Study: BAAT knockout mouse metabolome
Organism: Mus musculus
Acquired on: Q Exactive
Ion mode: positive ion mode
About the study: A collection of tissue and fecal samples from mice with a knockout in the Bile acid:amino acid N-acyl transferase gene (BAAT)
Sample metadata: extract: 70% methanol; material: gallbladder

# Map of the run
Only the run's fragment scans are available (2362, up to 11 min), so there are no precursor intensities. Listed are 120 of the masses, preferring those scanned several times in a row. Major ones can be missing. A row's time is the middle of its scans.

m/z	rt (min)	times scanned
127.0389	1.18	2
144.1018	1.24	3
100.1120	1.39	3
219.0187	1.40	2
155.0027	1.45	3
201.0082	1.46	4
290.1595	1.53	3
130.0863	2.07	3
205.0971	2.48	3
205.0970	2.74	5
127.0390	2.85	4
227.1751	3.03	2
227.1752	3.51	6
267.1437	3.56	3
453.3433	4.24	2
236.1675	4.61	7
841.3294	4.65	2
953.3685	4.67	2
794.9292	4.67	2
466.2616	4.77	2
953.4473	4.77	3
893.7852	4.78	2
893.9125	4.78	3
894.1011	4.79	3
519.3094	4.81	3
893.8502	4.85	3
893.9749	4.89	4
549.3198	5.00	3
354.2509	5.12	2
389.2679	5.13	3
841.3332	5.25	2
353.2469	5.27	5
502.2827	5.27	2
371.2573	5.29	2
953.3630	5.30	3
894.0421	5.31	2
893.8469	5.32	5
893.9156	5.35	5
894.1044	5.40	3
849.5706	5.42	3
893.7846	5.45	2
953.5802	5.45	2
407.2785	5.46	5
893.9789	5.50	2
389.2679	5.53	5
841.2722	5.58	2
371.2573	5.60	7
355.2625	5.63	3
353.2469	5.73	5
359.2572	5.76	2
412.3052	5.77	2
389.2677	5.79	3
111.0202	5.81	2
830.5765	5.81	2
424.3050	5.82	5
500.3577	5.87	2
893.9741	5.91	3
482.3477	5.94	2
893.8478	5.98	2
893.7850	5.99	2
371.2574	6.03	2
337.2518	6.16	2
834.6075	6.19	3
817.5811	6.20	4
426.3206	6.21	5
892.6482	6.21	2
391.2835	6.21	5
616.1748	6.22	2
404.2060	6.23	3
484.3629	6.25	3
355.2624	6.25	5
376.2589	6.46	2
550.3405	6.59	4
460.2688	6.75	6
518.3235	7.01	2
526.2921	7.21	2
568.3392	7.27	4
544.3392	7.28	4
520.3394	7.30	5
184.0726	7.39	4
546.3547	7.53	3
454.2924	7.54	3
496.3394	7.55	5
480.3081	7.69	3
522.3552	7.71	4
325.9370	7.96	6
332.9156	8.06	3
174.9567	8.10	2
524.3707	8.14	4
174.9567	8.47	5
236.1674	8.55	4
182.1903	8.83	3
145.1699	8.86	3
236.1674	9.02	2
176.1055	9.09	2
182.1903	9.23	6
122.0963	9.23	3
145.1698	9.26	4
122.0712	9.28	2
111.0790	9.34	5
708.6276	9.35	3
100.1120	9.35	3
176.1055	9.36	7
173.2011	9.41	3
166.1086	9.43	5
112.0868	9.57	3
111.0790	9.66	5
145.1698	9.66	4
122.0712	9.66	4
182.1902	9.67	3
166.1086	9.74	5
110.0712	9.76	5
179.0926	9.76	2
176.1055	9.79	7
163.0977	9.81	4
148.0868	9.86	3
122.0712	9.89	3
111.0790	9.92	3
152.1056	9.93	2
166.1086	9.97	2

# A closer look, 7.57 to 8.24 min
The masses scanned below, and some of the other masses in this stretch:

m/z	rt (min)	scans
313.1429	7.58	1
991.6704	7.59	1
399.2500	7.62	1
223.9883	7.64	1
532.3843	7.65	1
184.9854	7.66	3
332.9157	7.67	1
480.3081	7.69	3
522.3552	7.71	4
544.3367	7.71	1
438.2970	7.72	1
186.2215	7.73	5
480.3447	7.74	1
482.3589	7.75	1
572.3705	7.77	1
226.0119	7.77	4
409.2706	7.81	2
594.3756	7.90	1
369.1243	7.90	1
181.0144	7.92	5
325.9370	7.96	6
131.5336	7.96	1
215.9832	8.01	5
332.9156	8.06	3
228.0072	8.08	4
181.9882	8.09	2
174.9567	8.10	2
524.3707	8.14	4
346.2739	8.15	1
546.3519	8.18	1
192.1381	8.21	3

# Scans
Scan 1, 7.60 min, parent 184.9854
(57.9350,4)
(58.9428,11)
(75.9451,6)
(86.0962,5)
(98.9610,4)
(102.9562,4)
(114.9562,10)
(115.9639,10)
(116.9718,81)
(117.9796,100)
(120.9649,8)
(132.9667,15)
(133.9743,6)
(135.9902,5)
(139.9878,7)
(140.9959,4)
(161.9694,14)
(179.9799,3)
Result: Reads as inorganic or metal-containing ion. Confidence 0.80.

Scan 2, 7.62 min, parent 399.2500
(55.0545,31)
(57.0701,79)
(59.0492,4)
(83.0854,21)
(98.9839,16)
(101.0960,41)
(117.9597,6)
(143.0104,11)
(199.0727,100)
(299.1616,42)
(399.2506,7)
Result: Best structure, with high confidence: Tri(butoxyethyl)phosphate, CCCCOCCOP(=O)(OCCOCCCC)OCCOCCCC (C18H39O7P, [M+H]+). Confidence 0.97. Likely class: Organic phosphoric acids and derivatives.
Structure candidates for C18H39O7P [M+H]+, most likely first: Tri(butoxyethyl)phosphate, CCCCOCCOP(=O)(OCCOCCCC)OCCOCCCC: 97% | not listed: 3%
Fragment ions: 55.0545 C4H7+ | 57.0701 C4H9+ | 59.0492 C3H7O+ | 83.0854 C6H11+ | 98.9839 H4O4P+ | 101.0960 C6H13O+ | 143.0104 C2H8O5P+ | 199.0727 C6H16O5P+ | 299.1616 C12H28O6P+ | 399.2506 precursor

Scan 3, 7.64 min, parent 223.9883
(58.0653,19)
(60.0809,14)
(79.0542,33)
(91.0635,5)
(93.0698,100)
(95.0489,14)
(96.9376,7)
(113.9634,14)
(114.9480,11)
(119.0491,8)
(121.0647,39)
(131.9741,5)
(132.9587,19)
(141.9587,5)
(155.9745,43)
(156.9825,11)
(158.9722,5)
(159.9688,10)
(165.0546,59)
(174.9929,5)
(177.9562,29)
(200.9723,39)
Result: Reads as inorganic or metal-containing ion. This scan alone may not settle the call. Confidence 0.78.

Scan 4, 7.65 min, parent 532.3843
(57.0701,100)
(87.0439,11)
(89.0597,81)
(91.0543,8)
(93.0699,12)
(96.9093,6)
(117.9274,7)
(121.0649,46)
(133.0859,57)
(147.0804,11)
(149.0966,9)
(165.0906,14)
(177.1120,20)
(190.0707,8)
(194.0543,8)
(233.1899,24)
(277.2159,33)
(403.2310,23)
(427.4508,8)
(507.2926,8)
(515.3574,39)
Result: Likely CC(C)(C)CC(C)(C)c1ccc(OCCOCCOCCOCCOCCOCCOCCO)cc1 (C28H50O8, [M+NH4]+). Confidence 0.76.
Structure candidates for C28H50O8 [M+NH4]+, most likely first: CC(C)(C)CC(C)(C)c1ccc(OCCOCCOCCOCCOCCOCCOCCO)cc1: 76% | not listed: 24%
Fragment ions: 57.0701 C4H9+ | 87.0439 C4H7O2+ | 91.0543 C7H7+ | 93.0699 C7H9+ | 121.0649 C8H9O+ | 147.0804 C10H11O+ | 149.0966 C10H13O+ | 165.0906 C10H13O2+ | 190.0707 C7H12NO5+ | 233.1899 C16H25O+ | 277.2159 C18H29O2+ | 403.2310 C20H35O8+ | 515.3574 C28H51O8+ (NH3 lost)

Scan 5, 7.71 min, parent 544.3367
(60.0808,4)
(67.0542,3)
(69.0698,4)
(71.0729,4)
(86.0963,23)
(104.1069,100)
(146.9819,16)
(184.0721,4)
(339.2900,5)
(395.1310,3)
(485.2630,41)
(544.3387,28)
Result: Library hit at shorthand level: LPC 18:1 | C26H52NO7P | [M+Na]+.
Fragment ions: 86.0963 C5H12N+ | 104.1069 C5H14NO+ | 146.9819 C2H5NaO4P+ | 339.2900 C21H39O3+ | 485.2630 C23H43NaO7P+ (C3H9N lost) | 544.3387 precursor

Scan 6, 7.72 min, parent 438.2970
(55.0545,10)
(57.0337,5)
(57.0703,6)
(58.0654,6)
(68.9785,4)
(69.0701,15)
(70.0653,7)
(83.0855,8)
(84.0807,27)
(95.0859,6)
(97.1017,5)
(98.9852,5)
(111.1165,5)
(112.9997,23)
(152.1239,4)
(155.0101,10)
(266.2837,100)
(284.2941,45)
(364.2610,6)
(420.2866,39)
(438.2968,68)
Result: [M+H]+ of C21H44NO6P. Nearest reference: LPE O-16:1; the fit is partial.
Fragment ions: 83.0855 C6H11+ | 84.0807 C5H10N+ | 95.0859 C7H11+ | 97.1017 C7H13+ | 111.1165 C8H15+ | 155.0101 C3H8O5P+ | 266.2837 C18H36N+ | 284.2941 C18H38NO+ | 364.2610 C18H39NO4P+ (C3H6O2 lost) | 420.2866 C21H43NO5P+ (H2O lost) | 438.2968 precursor

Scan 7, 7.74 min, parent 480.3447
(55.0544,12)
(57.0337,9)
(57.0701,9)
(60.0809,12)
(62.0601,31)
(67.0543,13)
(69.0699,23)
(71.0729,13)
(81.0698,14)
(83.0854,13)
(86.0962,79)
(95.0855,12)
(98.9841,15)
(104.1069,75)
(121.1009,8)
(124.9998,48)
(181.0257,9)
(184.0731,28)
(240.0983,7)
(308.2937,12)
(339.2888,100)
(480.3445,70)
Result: Probably LPC O-16:1, C24H50NO6P, as [M+H]+. Confidence 0.85.
Fragment ions: 55.0544 C4H7+ | 57.0337 C3H5O+ | 57.0701 C4H9+ | 60.0809 C3H10N+ | 62.0601 C2H8NO+ | 67.0543 C5H7+ | 69.0699 C5H9+ | 81.0698 C6H9+ | 83.0854 C6H11+ | 86.0962 C5H12N+ | 95.0855 C7H11+ | 98.9841 H4O4P+ | 104.1069 C5H14NO+ | 121.1009 C9H13+ | 124.9998 C2H6O4P+ | 181.0257 C5H10O5P+ | 184.0731 C5H15NO4P+ | 240.0983 C8H19NO5P+ | 308.2937 C20H38NO+ | 339.2888 C21H39O3+ | 480.3445 precursor

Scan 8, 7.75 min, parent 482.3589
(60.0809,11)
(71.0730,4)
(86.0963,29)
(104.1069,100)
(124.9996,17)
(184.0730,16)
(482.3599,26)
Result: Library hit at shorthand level: LPC O-16:0 | C24H52NO6P | [M+H]+. Branching and the place of the chain on the backbone are not determined.
Fragment ions: 60.0809 C3H10N+ | 86.0963 C5H12N+ | 104.1069 C5H14NO+ | 124.9996 C2H6O4P+ | 184.0730 C5H15NO4P+ | 482.3599 precursor

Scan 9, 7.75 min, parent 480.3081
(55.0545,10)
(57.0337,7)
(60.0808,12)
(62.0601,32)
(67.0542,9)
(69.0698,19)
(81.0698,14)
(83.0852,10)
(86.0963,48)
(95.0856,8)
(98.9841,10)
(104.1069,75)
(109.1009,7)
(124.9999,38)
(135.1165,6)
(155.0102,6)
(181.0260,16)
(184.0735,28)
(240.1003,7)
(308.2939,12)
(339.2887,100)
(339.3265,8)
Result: Ion formula C23H47NO7P+; adduct and structure open. Confidence 1.00.
Fragment ions: 55.0545 C4H7+ | 57.0337 C3H5O+ | 60.0808 C3H10N+ | 62.0601 C2H8NO+ | 67.0542 C5H7+ | 69.0698 C5H9+ | 81.0698 C6H9+ | 83.0852 C6H11+ | 86.0963 C5H12N+ | 95.0856 C7H11+ | 98.9841 H4O4P+ | 104.1069 C5H14NO+ | 109.1009 C8H13+ | 124.9999 C2H6O4P+ | 135.1165 C10H15+ | 155.0102 C3H8O5P+ | 181.0260 C5H10O5P+ | 184.0735 C5H15NO4P+ | 308.2939 C20H38NO+ | 339.2887 C21H39O3+ | 339.3265 C22H43O2+

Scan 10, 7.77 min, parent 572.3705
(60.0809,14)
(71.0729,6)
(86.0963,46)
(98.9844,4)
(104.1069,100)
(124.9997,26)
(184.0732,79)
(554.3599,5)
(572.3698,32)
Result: lysophosphatidylcholine; LPC 22:4; C30H54NO7P; [M+H]+.
Fragment ions: 60.0809 C3H10N+ | 86.0963 C5H12N+ | 104.1069 C5H14NO+ | 124.9997 C2H6O4P+ | 184.0732 C5H15NO4P+ | 554.3599 C30H53NO6P+ (H2O lost) | 572.3698 precursor

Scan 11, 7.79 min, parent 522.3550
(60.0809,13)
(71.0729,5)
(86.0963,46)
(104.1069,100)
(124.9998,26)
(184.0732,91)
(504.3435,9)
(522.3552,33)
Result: Comes out with scan 5, and together they fit one molecule, C26H52NO7P, as [M+Na]+ there and [M+H]+ here. LPC 18:1, C26H52NO7P, [M+H]+; lysophosphatidylcholine by its class-specific fragments.
Fragment ions: 60.0809 C3H10N+ | 86.0963 C5H12N+ | 104.1069 C5H14NO+ | 124.9998 C2H6O4P+ | 184.0732 C5H15NO4P+ | 504.3435 C26H51NO6P+ (H2O lost) | 522.3552 precursor

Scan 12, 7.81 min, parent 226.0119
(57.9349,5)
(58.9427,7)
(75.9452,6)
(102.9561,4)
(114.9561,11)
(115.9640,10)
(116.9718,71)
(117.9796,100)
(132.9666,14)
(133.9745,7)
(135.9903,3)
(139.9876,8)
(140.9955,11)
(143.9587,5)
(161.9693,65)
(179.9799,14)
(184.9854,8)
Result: Reads as inorganic or metal-containing ion. Confidence 0.80.

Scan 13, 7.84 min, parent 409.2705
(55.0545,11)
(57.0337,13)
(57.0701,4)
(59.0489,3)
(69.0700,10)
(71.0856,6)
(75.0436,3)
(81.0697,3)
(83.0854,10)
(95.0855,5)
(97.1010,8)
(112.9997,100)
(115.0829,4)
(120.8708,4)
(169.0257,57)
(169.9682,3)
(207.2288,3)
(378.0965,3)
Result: Ion C20H42O6P+, likely [M+H]+ of C20H41O6P; structure open. Confidence 0.89.
Structure candidates for C20H41O6P [M+H]+, most likely first: CCCCCCCCCCCCCCCC1OCC(COP(=O)(O)OC)O1 (in silico): 19% | not listed: 81%
Fragment ions: 55.0545 C4H7+ | 57.0337 C3H5O+ | 69.0700 C5H9+ | 71.0856 C5H11+ | 83.0854 C6H11+ | 95.0855 C7H11+ | 97.1010 C7H13+ | 112.9997 CH6O4P+ | 169.0257 C4H10O5P+

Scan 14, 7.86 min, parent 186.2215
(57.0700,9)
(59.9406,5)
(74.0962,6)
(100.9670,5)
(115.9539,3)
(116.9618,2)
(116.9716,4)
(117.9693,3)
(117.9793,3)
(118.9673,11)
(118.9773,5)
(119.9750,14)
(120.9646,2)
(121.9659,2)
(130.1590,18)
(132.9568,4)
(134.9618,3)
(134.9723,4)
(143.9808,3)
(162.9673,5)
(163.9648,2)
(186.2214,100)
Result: Ion formula C12H28N+; adduct and structure open.

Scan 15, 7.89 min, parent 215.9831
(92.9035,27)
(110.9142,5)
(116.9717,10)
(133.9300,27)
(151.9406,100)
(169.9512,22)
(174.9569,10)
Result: Reads as inorganic or metal-containing ion. Confidence 0.80.

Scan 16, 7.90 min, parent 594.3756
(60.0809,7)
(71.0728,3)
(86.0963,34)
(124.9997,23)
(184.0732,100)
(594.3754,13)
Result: Probably PC 21:1;O, C29H57NO9P, as [M]+. Confidence 0.85.
Fragment ions: 60.0809 C3H10N+ | 86.0963 C5H12N+ | 124.9997 C2H6O4P+ | 184.0732 C5H15NO4P+ | 594.3754 precursor

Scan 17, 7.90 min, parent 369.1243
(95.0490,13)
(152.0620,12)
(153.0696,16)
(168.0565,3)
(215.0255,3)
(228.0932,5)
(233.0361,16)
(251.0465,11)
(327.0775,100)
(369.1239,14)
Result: Tentatively diphenyl (4-propan-2-ylphenyl) phosphate, CC(C)c1ccc(OP(=O)(Oc2ccccc2)Oc2ccccc2)cc1 or a related isomer (C21H21O4P, [M+H]+). Confidence 0.51.
Fragment ions: 95.0490 C6H7O+ | 152.0620 C12H8+• | 153.0696 C12H9+ | 233.0361 C12H10O3P+ | 251.0465 C12H12O4P+ | 327.0775 C18H16O4P+ (C3H6 lost) | 369.1239 precursor

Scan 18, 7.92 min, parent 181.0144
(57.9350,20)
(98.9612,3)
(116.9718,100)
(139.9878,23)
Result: Reads as inorganic or metal-containing ion. Confidence 0.80.

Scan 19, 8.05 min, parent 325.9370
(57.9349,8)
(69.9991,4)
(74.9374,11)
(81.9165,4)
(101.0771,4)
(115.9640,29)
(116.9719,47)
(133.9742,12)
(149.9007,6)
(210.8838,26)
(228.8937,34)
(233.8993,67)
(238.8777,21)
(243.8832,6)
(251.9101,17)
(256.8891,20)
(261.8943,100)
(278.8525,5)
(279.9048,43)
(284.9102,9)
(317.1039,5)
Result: Reads as inorganic or metal-containing ion. Confidence 0.80.

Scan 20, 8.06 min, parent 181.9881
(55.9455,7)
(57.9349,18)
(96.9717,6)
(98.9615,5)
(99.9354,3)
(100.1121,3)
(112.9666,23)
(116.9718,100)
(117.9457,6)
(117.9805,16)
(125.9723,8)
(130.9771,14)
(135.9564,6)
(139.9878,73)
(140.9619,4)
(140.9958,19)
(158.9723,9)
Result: Reads as inorganic or metal-containing ion. Confidence 0.80.

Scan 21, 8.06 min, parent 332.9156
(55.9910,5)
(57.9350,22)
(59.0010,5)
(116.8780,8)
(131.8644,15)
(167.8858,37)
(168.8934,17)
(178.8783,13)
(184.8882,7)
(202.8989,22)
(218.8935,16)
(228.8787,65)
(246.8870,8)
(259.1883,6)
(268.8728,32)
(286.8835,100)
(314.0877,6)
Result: Reads as inorganic or metal-containing ion. Confidence 0.80.

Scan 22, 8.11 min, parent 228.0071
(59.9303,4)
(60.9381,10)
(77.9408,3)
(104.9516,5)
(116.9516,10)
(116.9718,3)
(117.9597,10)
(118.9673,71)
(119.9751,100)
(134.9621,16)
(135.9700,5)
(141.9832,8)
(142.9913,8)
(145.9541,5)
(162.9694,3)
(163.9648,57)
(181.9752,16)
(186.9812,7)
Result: Reads as inorganic or metal-containing ion. Confidence 0.80.

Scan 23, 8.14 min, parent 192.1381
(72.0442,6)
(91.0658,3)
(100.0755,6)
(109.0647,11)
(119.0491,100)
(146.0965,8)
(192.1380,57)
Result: Ion formula C12H18NO+; adduct and structure open. Confidence 1.00.
Fragment ions: 72.0442 C3H6NO+ | 100.0755 C5H10NO+ (C7H8 lost) | 109.0647 C7H9O+ (C5H9N lost) | 119.0491 C8H7O+ (C4H11N lost) | 146.0965 C10H12N+ (C2H6O lost) | 192.1380 precursor

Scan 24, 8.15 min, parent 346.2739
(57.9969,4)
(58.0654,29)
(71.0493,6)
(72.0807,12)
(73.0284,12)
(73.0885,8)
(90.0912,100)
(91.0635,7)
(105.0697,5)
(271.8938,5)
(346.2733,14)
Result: Level 4: C22H35NO2 | [M+H]+.
Fragment ions: 58.0654 C3H8N+ | 71.0493 C4H7O+ | 72.0807 C4H10N+ | 73.0284 C3H5O2+ | 90.0912 C4H12NO+ | 105.0697 C8H9+ | 346.2733 precursor

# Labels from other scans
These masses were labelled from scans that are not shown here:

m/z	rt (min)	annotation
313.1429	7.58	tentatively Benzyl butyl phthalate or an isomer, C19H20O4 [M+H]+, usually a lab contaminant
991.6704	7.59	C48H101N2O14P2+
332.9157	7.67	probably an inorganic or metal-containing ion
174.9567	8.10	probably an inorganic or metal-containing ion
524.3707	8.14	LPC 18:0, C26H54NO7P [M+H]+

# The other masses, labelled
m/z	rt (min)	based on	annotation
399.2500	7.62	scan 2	Tri(butoxyethyl)phosphate, C18H39O7P [M+H]+, usually a lab contaminant
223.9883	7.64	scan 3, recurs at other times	probably an inorganic or metal-containing ion (perhaps background, or a peak's tail)
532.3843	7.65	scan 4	likely CC(C)(C)CC(C)(C)c1ccc(OCCOCCOCCOCCOCCOCCOCCO)cc1, C28H50O8 [M+NH4]+, usually a lab contaminant
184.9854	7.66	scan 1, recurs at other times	probably an inorganic or metal-containing ion (perhaps background, or a peak's tail)
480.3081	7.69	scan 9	C23H47NO7P+
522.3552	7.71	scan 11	LPC 18:1, C26H52NO7P [M+H]+
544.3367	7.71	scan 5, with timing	probably [M+Na]+ of the molecule that gives 522.3552 (LPC 18:1)
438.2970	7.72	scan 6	tentatively LPE O-16:1 or an isomer, C21H44NO6P [M+H]+
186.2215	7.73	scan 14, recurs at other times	probably C12H28N+ (perhaps background, or a peak's tail)
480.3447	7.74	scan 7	likely LPC O-16:1, C24H50NO6P [M+H]+
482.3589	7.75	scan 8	putatively LPC O-16:0, C24H52NO6P [M+H]+
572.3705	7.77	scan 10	LPC 22:4, C30H54NO7P [M+H]+
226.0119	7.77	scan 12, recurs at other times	probably an inorganic or metal-containing ion (perhaps background, or a peak's tail)
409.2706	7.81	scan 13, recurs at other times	probably C20H41O6P [M+H]+ (perhaps background, or a peak's tail)
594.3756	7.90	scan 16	likely PC 21:1;O, C29H57NO9P [M]+
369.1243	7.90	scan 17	tentatively diphenyl (4-propan-2-ylphenyl) phosphate or an isomer, C21H21O4P [M+H]+, usually a lab contaminant
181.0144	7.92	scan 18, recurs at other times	probably an inorganic or metal-containing ion (perhaps background, or a peak's tail)
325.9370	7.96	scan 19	probably an inorganic or metal-containing ion
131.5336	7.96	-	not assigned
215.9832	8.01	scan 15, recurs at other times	probably an inorganic or metal-containing ion (perhaps background, or a peak's tail)
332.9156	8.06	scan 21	probably an inorganic or metal-containing ion
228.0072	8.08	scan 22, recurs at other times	probably an inorganic or metal-containing ion (perhaps background, or a peak's tail)
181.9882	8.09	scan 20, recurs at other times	probably an inorganic or metal-containing ion (perhaps background, or a peak's tail)
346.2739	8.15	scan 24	probably C22H35NO2 [M+H]+
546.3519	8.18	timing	probably [M+Na]+ of the molecule that gives 524.3707 (LPC 18:0)
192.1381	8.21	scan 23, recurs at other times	C12H18NO+ (perhaps background, or a peak's tail)

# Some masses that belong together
- At 7.71 min, 2 masses probably come from one molecule, LPC 18:1 (C26H52NO7P): 522.3552 [M+H]+ and 544.3367 [M+Na]+.
- At 8.14 min, 2 masses probably come from one molecule, LPC 18:0 (C26H54NO7P): 524.3707 [M+H]+ and 546.3519 [M+Na]+.